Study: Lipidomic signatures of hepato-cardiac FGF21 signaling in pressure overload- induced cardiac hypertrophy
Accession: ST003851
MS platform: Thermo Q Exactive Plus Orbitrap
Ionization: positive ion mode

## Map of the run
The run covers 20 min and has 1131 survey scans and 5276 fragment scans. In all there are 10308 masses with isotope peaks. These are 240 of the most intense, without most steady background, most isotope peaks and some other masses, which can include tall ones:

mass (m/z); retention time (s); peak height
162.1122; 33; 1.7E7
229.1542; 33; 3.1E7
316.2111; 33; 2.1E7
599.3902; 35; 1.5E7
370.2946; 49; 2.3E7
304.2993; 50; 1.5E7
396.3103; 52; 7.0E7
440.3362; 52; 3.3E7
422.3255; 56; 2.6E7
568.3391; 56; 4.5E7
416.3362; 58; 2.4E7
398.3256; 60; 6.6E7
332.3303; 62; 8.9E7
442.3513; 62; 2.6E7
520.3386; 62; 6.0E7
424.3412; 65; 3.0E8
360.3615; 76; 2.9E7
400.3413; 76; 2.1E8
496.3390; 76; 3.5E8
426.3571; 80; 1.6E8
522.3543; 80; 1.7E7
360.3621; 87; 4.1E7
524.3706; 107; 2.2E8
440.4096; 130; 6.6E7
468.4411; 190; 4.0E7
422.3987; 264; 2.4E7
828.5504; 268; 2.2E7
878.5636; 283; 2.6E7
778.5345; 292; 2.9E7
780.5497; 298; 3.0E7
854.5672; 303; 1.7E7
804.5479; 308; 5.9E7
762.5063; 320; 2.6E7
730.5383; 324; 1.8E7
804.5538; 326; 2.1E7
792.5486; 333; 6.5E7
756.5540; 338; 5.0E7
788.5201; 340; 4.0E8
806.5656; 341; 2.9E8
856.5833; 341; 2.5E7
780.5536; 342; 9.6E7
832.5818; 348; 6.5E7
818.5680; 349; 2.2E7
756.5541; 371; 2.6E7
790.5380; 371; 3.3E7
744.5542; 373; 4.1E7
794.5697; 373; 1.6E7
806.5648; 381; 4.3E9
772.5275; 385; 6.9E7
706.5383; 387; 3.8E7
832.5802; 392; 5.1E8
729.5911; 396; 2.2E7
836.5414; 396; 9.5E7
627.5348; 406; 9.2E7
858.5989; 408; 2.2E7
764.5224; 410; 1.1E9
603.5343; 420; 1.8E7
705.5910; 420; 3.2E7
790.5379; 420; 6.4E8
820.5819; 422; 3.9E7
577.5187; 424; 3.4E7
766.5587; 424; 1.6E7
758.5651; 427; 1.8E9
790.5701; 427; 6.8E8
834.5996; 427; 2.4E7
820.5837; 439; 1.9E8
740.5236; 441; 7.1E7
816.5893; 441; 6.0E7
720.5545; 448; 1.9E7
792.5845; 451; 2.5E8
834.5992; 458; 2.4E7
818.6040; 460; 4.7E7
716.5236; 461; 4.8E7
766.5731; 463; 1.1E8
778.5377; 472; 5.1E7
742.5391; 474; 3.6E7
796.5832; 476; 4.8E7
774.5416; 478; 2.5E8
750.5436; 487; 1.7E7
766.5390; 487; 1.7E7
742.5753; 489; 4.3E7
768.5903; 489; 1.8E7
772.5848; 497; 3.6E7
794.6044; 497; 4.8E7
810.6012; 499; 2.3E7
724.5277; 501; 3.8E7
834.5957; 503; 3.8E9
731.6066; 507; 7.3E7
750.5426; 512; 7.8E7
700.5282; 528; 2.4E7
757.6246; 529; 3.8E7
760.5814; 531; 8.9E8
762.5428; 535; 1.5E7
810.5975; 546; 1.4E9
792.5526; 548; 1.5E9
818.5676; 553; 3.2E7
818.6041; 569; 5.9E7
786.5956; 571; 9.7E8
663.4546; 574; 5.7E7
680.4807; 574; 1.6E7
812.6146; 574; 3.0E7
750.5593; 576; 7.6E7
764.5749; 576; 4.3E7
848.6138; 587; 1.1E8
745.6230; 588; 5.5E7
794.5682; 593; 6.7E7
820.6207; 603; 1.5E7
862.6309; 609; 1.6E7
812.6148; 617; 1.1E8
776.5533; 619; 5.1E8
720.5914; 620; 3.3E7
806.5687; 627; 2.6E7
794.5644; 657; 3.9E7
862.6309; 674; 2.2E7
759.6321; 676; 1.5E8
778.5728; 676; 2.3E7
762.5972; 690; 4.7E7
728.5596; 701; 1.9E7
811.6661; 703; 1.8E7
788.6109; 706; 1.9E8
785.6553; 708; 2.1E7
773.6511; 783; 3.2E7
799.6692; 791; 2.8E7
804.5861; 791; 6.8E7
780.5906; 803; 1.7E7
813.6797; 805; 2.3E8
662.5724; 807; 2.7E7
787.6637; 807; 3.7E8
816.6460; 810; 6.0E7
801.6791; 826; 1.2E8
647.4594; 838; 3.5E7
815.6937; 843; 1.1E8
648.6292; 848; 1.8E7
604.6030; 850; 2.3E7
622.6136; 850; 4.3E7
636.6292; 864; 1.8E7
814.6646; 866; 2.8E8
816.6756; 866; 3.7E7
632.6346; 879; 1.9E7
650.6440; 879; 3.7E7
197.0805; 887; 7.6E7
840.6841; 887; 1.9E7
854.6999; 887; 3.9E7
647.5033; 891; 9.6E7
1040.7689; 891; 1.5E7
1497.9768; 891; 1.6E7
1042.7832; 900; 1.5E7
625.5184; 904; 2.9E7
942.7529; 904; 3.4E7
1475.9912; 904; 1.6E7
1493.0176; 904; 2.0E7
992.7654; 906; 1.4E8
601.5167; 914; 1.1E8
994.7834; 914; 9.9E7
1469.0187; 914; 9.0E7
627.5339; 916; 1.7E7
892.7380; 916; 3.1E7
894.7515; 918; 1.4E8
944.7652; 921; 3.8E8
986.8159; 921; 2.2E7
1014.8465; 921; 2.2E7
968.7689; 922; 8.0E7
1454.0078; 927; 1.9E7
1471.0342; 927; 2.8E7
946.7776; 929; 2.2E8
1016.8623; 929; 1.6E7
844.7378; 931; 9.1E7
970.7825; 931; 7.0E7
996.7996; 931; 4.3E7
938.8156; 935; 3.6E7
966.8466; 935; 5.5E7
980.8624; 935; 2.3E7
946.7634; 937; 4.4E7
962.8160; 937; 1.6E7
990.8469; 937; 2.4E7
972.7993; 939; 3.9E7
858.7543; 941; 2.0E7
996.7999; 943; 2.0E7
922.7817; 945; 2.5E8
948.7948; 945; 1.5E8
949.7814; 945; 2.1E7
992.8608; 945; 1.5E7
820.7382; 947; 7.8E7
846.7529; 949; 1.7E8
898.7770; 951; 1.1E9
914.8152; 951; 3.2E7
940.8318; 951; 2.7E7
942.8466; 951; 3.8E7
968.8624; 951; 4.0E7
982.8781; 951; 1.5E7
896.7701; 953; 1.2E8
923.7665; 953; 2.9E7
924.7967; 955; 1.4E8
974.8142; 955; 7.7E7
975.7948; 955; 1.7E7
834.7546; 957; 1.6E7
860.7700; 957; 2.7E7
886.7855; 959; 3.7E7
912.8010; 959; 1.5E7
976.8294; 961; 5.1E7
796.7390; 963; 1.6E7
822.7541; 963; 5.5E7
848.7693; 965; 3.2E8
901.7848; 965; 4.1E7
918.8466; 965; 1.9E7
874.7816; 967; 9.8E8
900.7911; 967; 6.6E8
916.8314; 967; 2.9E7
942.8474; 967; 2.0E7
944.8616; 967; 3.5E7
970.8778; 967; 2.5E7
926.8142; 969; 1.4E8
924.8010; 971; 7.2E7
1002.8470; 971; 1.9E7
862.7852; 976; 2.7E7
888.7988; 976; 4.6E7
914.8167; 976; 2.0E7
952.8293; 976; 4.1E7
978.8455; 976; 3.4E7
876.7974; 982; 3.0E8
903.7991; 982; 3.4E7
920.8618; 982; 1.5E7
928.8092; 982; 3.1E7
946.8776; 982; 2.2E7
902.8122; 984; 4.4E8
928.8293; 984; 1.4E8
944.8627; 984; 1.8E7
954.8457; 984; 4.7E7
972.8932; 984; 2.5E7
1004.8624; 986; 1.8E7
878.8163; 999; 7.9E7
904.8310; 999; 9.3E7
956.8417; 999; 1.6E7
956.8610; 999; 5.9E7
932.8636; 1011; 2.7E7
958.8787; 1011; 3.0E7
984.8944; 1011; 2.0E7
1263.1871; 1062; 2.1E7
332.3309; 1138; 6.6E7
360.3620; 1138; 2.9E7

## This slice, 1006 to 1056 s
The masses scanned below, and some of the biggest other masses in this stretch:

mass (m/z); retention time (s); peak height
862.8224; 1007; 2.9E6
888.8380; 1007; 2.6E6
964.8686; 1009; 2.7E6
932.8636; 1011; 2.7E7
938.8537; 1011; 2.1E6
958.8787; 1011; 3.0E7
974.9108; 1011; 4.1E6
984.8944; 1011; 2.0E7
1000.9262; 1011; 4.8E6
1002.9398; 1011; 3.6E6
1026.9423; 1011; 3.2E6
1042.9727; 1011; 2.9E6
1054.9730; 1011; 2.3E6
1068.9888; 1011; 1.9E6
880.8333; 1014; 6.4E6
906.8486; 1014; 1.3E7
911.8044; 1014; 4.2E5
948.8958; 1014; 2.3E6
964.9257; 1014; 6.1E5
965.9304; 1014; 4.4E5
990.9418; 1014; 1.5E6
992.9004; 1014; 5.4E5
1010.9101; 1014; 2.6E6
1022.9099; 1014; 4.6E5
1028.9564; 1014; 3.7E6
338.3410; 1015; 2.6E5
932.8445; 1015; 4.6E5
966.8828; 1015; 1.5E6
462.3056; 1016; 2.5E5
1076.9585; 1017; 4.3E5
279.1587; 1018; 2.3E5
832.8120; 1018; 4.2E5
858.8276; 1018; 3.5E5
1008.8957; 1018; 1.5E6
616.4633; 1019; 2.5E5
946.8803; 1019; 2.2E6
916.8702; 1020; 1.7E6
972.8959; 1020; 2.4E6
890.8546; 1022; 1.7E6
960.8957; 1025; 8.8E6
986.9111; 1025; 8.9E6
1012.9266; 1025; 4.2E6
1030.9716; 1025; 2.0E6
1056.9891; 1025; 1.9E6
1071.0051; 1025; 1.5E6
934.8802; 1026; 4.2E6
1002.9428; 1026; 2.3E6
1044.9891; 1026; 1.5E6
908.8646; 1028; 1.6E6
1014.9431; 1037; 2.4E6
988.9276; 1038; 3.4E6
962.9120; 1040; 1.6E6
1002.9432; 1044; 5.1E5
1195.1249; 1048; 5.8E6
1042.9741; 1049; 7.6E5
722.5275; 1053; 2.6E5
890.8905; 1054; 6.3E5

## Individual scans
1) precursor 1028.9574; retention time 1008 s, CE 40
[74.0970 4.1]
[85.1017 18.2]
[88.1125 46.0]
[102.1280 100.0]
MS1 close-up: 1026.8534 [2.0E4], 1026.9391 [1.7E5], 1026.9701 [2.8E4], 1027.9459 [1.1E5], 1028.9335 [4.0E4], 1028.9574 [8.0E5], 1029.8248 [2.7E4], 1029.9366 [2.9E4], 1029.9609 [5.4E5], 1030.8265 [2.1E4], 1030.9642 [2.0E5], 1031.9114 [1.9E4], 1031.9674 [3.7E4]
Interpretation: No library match. Formula: undetermined. Fragments with one fitting formula: 102.1280 C6H16N+, 88.1125 C5H14N+, 85.1017 C6H13+.

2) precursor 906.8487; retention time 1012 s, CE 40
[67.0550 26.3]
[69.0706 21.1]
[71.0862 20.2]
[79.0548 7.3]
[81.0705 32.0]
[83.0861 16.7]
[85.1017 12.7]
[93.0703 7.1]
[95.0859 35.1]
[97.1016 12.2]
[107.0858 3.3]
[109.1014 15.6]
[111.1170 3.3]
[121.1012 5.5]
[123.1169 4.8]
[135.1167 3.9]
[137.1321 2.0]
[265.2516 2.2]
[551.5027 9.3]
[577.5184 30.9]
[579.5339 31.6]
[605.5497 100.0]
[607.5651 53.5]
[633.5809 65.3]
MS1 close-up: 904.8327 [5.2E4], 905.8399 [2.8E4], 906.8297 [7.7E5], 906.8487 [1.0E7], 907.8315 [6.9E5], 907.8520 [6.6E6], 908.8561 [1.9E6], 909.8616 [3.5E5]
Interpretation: triacylglycerol; TG 54:1; C57H108O6; [M+NH4]+.
Fragment ions:
  m/z 633.5809 C41H77O4+
  m/z 607.5651 C39H75O4+
  m/z 605.5497 C39H73O4+
  m/z 579.5339 C37H71O4+
  m/z 577.5184 C37H69O4+
  m/z 551.5027 C35H67O4+
  m/z 123.1169 C9H15+
  m/z 121.1012 C9H13+
  m/z 109.1014 C8H13+
  m/z 97.1016 C7H13+
  m/z 95.0859 C7H11+
  m/z 93.0703 C7H9+
  m/z 85.1017 C6H13+
  m/z 83.0861 C6H11+
  m/z 81.0705 C6H9+
  m/z 79.0548 C6H7+
  m/z 71.0862 C5H11+
  m/z 69.0706 C5H9+
  m/z 67.0550 C5H7+

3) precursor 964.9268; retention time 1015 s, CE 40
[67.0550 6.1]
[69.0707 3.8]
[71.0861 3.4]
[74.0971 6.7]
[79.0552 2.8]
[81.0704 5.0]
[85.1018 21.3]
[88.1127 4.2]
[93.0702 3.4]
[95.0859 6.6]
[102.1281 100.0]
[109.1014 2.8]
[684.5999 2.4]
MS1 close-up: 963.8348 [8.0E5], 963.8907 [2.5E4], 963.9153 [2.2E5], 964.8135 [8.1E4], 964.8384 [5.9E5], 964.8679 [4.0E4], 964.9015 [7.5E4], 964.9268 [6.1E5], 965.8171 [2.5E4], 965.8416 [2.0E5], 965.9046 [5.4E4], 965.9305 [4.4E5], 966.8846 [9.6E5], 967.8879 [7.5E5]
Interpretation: Best ion formula, uncertain: C61H122NO6+. Confidence 0.85. The spectrum may be mixed.
Fragment ions:
  m/z 95.0859 C7H11+
  m/z 85.1018 C6H13+
  m/z 81.0704 C6H9+
  m/z 67.0550 C5H7+

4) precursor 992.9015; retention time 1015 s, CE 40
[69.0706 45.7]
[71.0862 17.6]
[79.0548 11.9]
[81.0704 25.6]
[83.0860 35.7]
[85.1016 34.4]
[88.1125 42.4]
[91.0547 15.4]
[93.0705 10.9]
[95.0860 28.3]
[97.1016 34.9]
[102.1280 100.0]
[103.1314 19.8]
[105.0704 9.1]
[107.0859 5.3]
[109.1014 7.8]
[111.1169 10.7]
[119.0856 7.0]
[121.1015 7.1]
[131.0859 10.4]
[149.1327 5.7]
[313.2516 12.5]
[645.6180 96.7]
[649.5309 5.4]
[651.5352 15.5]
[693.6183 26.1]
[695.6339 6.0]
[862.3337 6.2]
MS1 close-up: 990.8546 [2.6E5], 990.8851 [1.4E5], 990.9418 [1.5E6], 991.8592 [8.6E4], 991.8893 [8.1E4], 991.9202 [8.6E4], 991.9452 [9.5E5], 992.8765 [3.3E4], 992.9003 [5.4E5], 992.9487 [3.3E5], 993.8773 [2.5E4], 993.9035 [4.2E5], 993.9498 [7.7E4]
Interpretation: Best ion formula, uncertain: C65H118NO5+. Another ion of the same compound would help confirm this. Confidence 0.87.
Fragment ions:
  m/z 695.6339 C47H83O3+
  m/z 693.6183 C47H81O3+
  m/z 651.5352 C43H71O4+
  m/z 645.6180 C43H81O3+
  m/z 149.1327 C11H17+
  m/z 131.0859 C10H11+
  m/z 121.1015 C9H13+
  m/z 119.0856 C9H11+
  m/z 111.1169 C8H15+
  m/z 109.1014 C8H13+
  m/z 107.0859 C8H11+
  m/z 105.0704 C8H9+
  m/z 102.1280 C6H16N+
  m/z 97.1016 C7H13+
  m/z 95.0860 C7H11+
  m/z 93.0705 C7H9+
  m/z 91.0547 C7H7+
  m/z 88.1125 C5H14N+
  m/z 85.1016 C6H13+
  m/z 83.0860 C6H11+
  m/z 81.0704 C6H9+
  m/z 79.0548 C6H7+
  m/z 71.0862 C5H11+
  m/z 69.0706 C5H9+

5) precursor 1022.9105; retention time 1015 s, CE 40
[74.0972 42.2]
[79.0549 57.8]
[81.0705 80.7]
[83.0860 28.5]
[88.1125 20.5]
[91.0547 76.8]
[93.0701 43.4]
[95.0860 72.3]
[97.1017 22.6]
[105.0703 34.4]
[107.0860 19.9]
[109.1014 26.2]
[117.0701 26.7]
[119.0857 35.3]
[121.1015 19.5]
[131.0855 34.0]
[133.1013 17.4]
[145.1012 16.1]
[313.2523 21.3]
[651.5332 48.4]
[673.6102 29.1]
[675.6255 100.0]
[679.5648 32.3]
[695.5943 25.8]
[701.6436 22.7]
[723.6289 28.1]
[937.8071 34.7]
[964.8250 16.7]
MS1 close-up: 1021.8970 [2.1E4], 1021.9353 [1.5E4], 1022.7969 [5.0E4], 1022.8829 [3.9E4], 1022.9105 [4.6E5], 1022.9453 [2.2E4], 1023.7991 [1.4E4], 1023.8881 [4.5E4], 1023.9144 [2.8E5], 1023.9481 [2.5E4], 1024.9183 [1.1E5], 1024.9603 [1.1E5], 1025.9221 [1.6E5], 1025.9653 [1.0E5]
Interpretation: Best ion formula, uncertain: C66H120NO6+. A better scan would help confirm this. Confidence 0.70.
Fragment ions:
  m/z 937.8071 C60H107NO6+•
  m/z 723.6289 C48H83O4+
  m/z 701.6436 C46H85O4+
  m/z 679.5648 C45H75O4+
  m/z 651.5332 C43H71O4+
  m/z 313.2523 C22H33O+
  m/z 145.1012 C11H13+
  m/z 133.1013 C10H13+
  m/z 131.0855 C10H11+
  m/z 121.1015 C9H13+
  m/z 119.0857 C9H11+
  m/z 117.0701 C9H9+
  m/z 109.1014 C8H13+
  m/z 107.0860 C8H11+
  m/z 105.0703 C8H9+
  m/z 97.1017 C7H13+
  m/z 95.0860 C7H11+
  m/z 93.0701 C7H9+
  m/z 91.0547 C7H7+
  m/z 83.0860 C6H11+
  m/z 81.0705 C6H9+
  m/z 79.0549 C6H7+

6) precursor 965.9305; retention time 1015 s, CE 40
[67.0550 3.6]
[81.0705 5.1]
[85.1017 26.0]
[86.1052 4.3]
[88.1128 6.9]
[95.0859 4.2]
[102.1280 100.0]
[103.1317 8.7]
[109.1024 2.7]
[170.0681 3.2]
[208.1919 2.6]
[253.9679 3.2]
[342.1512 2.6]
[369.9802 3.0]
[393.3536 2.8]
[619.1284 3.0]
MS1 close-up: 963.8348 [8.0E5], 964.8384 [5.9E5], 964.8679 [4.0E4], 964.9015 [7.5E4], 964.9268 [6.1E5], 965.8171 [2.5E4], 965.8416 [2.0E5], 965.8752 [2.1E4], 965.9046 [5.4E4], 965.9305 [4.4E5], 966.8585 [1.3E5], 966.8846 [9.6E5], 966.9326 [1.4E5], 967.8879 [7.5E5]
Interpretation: Best ion formula, uncertain: C61H122NO6+. What was isolated is the M+1 isotope of that ion. Confidence 0.83.

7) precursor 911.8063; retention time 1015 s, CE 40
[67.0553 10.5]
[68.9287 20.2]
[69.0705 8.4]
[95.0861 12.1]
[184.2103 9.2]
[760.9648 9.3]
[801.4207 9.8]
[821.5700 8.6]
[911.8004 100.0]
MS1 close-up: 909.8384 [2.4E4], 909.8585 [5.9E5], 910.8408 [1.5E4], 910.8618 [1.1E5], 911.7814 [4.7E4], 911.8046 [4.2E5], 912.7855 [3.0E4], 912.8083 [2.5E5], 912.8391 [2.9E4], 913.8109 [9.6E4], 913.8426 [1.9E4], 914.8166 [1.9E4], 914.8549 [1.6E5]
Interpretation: Elutes with scan 2, and the two masses fit one molecule, C57H108O6, as [M+NH4]+ there and [M+Na]+ here. So this ion is probably C57H108NaO6+.

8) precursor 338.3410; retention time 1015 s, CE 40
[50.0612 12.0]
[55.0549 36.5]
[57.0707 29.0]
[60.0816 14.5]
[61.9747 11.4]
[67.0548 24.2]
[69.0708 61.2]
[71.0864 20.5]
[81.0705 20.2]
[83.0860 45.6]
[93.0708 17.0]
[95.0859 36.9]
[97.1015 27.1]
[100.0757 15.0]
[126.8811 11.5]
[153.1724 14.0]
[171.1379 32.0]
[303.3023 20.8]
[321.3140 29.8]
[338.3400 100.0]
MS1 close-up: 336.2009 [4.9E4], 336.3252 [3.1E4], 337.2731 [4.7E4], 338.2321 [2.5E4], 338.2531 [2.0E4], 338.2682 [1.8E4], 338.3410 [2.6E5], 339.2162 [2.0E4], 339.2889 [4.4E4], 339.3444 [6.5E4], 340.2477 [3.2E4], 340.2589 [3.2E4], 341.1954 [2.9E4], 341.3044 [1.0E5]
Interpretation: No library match. Tentative formulas, best first: C22H44NO+ 0.92. If right, neutral C22H43NO, [M+H]+. If C22H44NO+: fragments: 100.0757 C5H10NO+, 97.1015 C7H13+, 95.0859 C7H11+, 93.0708 C7H9+, 83.0860 C6H11+, 81.0705 C6H9+, 71.0864 C5H11+, 69.0708 C5H9+, 67.0548 C5H7+, 60.0816 C3H10N+, 57.0707 C4H9+, 55.0549 C4H7+.

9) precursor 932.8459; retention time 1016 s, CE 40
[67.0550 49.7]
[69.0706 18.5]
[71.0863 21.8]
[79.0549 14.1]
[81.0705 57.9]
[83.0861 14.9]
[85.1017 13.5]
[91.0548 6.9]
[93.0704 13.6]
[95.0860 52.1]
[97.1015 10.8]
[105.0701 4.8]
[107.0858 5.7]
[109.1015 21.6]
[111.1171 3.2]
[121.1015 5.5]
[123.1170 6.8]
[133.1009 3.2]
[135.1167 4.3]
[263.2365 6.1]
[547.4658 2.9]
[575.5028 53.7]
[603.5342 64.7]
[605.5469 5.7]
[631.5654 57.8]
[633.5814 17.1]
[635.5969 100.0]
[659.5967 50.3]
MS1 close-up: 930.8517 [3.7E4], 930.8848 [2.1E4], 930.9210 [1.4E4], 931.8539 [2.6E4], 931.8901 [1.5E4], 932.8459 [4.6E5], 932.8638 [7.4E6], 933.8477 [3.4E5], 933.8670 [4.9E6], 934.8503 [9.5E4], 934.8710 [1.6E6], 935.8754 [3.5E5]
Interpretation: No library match. Formula: undetermined. Fragments with one fitting formula: 123.1170 C9H15+, 121.1015 C9H13+, 109.1015 C8H13+, 107.0858 C8H11+, 97.1015 C7H13+, 95.0860 C7H11+, 93.0704 C7H9+, 91.0548 C7H7+, 85.1017 C6H13+, 83.0861 C6H11+, 81.0705 C6H9+, 79.0549 C6H7+, 71.0863 C5H11+, 69.0706 C5H9+, 67.0550 C5H7+. The spectrum may be mixed.

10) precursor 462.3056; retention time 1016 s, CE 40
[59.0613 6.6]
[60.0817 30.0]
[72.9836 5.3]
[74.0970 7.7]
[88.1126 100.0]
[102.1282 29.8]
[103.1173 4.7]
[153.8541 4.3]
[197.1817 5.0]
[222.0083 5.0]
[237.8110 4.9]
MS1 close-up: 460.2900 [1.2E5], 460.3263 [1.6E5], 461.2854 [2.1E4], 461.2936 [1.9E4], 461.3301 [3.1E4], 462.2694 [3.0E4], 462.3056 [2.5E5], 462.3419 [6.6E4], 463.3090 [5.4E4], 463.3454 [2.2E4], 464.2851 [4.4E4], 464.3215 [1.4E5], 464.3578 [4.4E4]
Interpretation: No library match. Formula: undetermined. Fragments with one fitting formula: 102.1282 C6H16N+, 88.1126 C5H14N+, 74.0970 C4H12N+, 60.0817 C3H10N+, 59.0613 C2H7N2+.

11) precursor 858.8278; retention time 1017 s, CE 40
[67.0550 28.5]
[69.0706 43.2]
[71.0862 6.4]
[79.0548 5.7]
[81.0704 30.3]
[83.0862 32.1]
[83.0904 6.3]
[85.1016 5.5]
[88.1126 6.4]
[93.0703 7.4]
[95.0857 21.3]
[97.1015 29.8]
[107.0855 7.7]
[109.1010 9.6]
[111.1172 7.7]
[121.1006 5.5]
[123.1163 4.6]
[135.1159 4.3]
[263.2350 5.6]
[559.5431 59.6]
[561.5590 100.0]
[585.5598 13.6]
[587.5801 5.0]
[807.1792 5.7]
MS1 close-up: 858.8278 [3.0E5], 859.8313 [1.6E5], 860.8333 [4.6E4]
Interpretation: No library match. Formula: undetermined. Fragments with one fitting formula: 121.1006 C9H13+, 111.1172 C8H15+, 109.1010 C8H13+, 107.0855 C8H11+, 97.1015 C7H13+, 95.0857 C7H11+, 93.0703 C7H9+, 88.1126 C5H14N+, 85.1016 C6H13+, 83.0862 C6H11+, 81.0704 C6H9+, 79.0548 C6H7+, 71.0862 C5H11+, 69.0706 C5H9+, 67.0550 C5H7+.

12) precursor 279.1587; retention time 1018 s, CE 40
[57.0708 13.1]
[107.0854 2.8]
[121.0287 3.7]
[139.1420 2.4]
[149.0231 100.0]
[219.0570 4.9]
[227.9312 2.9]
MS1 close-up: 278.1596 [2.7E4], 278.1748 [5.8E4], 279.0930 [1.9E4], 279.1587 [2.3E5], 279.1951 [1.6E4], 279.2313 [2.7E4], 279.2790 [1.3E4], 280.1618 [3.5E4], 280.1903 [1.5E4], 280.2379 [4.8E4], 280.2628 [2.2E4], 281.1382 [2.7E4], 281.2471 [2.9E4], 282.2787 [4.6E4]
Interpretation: Likely Dibutyl phthalate, CCCCOC(=O)c1ccccc1C(=O)OCCCC or a close isomer (C16H22O4, [M+H]+). Confidence 0.82.
Fragment ions:
  m/z 149.0231 C8H5O3+ (C8H18O lost)
  m/z 57.0708 C4H9+

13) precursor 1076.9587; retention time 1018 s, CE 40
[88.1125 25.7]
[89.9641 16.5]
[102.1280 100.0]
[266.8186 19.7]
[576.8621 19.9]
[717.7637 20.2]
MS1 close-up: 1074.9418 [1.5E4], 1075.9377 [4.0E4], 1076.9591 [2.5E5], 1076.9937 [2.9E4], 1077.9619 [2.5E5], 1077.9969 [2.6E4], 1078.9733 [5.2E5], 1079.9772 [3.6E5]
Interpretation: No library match. Formula: undetermined. Fragments with one fitting formula: 102.1280 C6H16N+, 88.1125 C5H14N+.

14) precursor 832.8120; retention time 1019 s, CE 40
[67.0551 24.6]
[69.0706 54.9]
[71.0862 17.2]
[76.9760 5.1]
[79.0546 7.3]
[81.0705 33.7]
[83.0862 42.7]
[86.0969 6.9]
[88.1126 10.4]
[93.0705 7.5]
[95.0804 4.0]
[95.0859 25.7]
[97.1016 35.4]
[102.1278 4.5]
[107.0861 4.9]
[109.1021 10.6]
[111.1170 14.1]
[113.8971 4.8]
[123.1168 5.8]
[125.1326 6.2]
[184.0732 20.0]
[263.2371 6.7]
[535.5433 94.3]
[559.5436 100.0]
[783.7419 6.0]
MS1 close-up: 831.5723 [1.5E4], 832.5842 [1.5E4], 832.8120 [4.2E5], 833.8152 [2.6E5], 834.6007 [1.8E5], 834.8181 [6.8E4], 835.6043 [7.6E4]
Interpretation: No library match. Formula: undetermined. Fragments with one fitting formula: 125.1326 C9H17+, 123.1168 C9H15+, 111.1170 C8H15+, 109.1021 C8H13+, 97.1016 C7H13+, 95.0859 C7H11+, 93.0705 C7H9+, 88.1126 C5H14N+, 86.0969 C5H12N+, 83.0862 C6H11+, 81.0705 C6H9+, 79.0546 C6H7+, 71.0862 C5H11+, 69.0706 C5H9+, 67.0551 C5H7+.

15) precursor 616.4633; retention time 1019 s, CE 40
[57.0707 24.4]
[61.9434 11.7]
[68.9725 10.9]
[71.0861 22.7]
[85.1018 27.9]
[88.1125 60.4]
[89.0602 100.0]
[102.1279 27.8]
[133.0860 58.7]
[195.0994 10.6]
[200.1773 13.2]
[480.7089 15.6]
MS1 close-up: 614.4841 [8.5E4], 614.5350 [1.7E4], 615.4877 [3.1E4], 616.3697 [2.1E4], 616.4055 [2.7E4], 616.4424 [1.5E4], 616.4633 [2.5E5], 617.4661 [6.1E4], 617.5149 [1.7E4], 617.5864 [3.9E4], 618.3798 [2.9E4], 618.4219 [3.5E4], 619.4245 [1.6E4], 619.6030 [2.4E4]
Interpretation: Best ion formula, uncertain: C30H66NO11+. Confidence 0.77.
Fragment ions:
  m/z 133.0860 C6H13O3+
  m/z 89.0602 C4H9O2+
  m/z 85.1018 C6H13+
  m/z 71.0861 C5H11+
  m/z 57.0707 C4H9+

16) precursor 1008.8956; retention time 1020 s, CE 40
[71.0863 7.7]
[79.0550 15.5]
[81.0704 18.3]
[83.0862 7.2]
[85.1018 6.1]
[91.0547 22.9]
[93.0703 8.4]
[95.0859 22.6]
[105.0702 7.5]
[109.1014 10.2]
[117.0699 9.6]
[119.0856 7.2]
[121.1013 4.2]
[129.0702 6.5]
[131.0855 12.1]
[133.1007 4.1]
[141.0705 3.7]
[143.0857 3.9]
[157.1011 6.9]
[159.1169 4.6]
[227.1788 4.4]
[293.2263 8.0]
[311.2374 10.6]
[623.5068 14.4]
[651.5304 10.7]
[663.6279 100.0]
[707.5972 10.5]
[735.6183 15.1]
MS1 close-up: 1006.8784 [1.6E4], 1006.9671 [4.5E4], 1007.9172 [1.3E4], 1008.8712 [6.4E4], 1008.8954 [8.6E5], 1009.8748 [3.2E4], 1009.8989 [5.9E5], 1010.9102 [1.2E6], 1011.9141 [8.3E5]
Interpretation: Best ion formula, uncertain: C65H118NO6+.
Fragment ions:
  m/z 735.6183 C48H81NO4+•
  m/z 707.5972 C47H79O4+
  m/z 663.6279 C43H83O4+
  m/z 623.5068 C41H67O4+
  m/z 311.2374 C22H31O+
  m/z 293.2263 C22H29+
  m/z 227.1788 C17H23+
  m/z 159.1169 C12H15+
  m/z 157.1011 C12H13+
  m/z 133.1007 C10H13+
  m/z 131.0855 C10H11+
  m/z 129.0702 C10H9+
  m/z 121.1013 C9H13+
  m/z 119.0856 C9H11+
  m/z 117.0699 C9H9+
  m/z 109.1014 C8H13+
  m/z 105.0702 C8H9+
  m/z 95.0859 C7H11+
  m/z 93.0703 C7H9+
  m/z 91.0547 C7H7+
  m/z 85.1018 C6H13+
  m/z 83.0862 C6H11+
  m/z 81.0704 C6H9+
  m/z 79.0550 C6H7+
  m/z 71.0863 C5H11+

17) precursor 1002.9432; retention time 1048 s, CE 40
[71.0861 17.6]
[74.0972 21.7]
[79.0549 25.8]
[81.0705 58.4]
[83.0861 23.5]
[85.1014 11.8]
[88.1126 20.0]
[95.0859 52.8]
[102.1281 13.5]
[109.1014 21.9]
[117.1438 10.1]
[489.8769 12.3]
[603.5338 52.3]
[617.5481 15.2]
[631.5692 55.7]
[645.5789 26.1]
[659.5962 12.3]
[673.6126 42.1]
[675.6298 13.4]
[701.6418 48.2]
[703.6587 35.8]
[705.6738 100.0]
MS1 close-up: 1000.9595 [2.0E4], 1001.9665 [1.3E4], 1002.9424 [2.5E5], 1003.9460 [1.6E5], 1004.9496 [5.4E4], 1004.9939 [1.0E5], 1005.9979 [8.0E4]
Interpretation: Best ion formula, uncertain: C64H124NO6+. This spectrum alone may not be enough to confirm it. Confidence 0.64.
Fragment ions:
  m/z 705.6738 C46H89O4+
  m/z 703.6587 C46H87O4+
  m/z 675.6298 C44H83O4+
  m/z 673.6126 C44H81O4+
  m/z 659.5962 C43H79O4+
  m/z 631.5692 C41H75O4+
  m/z 603.5338 C39H71O4+
  m/z 109.1014 C8H13+
  m/z 95.0859 C7H11+
  m/z 85.1014 C6H13+
  m/z 83.0861 C6H11+
  m/z 81.0705 C6H9+
  m/z 79.0549 C6H7+
  m/z 71.0861 C5H11+

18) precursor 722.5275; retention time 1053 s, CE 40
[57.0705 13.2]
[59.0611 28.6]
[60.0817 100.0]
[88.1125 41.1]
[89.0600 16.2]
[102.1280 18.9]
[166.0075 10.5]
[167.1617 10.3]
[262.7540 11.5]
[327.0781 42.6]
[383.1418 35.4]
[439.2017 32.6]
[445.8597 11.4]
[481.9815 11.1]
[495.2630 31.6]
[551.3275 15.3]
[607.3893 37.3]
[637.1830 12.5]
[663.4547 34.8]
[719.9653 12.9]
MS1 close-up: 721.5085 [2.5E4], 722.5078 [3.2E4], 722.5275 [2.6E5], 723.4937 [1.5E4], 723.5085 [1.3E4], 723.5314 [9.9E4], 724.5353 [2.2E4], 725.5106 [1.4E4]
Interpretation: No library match. Formula: undetermined. Losses from the precursor: C3H9N to 663.4547. Fragments with one fitting formula: 102.1280 C6H16N+, 89.0600 C4H9O2+, 88.1125 C5H14N+, 60.0817 C3H10N+, 59.0611 C2H7N2+, 57.0705 C4H9+. Commonly read as 89.0600 (polyethylene glycol unit), though other structures fit.

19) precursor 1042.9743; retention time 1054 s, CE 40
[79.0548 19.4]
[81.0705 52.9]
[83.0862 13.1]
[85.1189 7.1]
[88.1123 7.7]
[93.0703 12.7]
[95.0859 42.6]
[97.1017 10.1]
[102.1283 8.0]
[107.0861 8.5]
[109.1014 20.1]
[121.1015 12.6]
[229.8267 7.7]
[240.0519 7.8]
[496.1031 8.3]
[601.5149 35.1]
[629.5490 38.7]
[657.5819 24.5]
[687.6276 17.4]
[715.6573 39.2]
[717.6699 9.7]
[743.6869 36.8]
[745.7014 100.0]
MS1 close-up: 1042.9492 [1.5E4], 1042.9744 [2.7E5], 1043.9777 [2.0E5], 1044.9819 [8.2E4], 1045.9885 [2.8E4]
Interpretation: Composition C67H128NO6+; not identified further. Confidence 0.98.
Fragment ions:
  m/z 687.6276 C45H83O4+
  m/z 657.5819 C43H77O4+
  m/z 629.5490 C41H73O4+
  m/z 121.1015 C9H13+
  m/z 109.1014 C8H13+
  m/z 107.0861 C8H11+
  m/z 97.1017 C7H13+
  m/z 95.0859 C7H11+
  m/z 93.0703 C7H9+
  m/z 83.0862 C6H11+
  m/z 81.0705 C6H9+
  m/z 79.0548 C6H7+

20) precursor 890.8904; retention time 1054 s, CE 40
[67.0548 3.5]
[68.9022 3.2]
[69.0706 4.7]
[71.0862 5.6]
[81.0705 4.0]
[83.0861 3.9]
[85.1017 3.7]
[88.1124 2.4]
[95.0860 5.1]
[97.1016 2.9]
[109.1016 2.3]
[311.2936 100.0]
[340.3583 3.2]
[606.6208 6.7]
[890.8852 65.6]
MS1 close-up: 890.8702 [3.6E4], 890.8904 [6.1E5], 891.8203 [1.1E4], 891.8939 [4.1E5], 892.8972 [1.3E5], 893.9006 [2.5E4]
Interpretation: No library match. Formula: undetermined. Fragments with one fitting formula: 95.0860 C7H11+, 71.0862 C5H11+.

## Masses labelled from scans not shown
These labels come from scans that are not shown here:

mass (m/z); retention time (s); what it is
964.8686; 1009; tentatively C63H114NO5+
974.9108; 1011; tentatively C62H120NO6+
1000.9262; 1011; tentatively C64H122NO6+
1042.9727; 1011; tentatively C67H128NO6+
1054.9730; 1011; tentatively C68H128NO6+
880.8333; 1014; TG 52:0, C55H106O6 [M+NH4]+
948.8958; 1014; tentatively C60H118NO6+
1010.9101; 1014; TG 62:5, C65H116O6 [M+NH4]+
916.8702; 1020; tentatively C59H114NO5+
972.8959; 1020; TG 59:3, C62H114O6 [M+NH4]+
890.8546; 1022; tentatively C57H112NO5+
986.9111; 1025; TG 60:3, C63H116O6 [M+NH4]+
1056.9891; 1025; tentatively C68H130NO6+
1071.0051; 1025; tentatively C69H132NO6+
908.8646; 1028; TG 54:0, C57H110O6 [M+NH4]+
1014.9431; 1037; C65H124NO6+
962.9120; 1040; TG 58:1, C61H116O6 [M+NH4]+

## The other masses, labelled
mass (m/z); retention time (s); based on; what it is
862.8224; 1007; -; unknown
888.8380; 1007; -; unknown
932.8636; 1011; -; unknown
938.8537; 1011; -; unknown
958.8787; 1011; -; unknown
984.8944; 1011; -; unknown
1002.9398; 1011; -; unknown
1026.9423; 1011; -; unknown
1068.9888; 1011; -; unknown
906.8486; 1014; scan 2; TG 54:1, C57H108O6 [M+NH4]+
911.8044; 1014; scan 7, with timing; probably [M+Na]+ of the molecule that gives 906.8486 (TG 54:1)
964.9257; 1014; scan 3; tentatively C61H122NO6+ (the spectrum may be mixed)
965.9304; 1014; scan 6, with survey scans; probably an isotope peak of 964.9257
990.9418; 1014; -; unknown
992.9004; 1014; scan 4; tentatively C65H118NO5+
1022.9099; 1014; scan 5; tentatively C66H120NO6+
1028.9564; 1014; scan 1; unknown
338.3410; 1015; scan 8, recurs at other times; unknown (perhaps background, or a peak's tail)
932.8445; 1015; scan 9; unknown
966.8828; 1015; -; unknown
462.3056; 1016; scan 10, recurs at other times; unknown (perhaps background, or a peak's tail)
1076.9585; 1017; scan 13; unknown
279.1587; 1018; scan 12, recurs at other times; likely Dibutyl phthalate or an isomer, C16H22O4 [M+H]+, usually a lab contaminant (perhaps background, or a peak's tail)
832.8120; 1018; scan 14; unknown
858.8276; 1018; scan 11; unknown
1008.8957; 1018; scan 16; tentatively C65H118NO6+
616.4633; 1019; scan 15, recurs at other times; tentatively C30H66NO11+ (perhaps background, or a peak's tail)
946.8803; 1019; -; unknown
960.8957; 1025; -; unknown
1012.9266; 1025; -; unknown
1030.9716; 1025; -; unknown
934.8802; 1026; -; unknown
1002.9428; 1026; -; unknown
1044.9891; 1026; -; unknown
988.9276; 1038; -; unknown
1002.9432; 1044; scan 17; tentatively C64H124NO6+
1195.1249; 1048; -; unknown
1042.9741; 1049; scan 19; C67H128NO6+
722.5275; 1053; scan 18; unknown
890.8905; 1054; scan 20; unknown

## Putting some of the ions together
- At 1014 s, 2 masses probably come from one molecule, TG 54:1 (C57H108O6): 906.8486 [M+NH4]+ and 911.8044 [M+Na]+.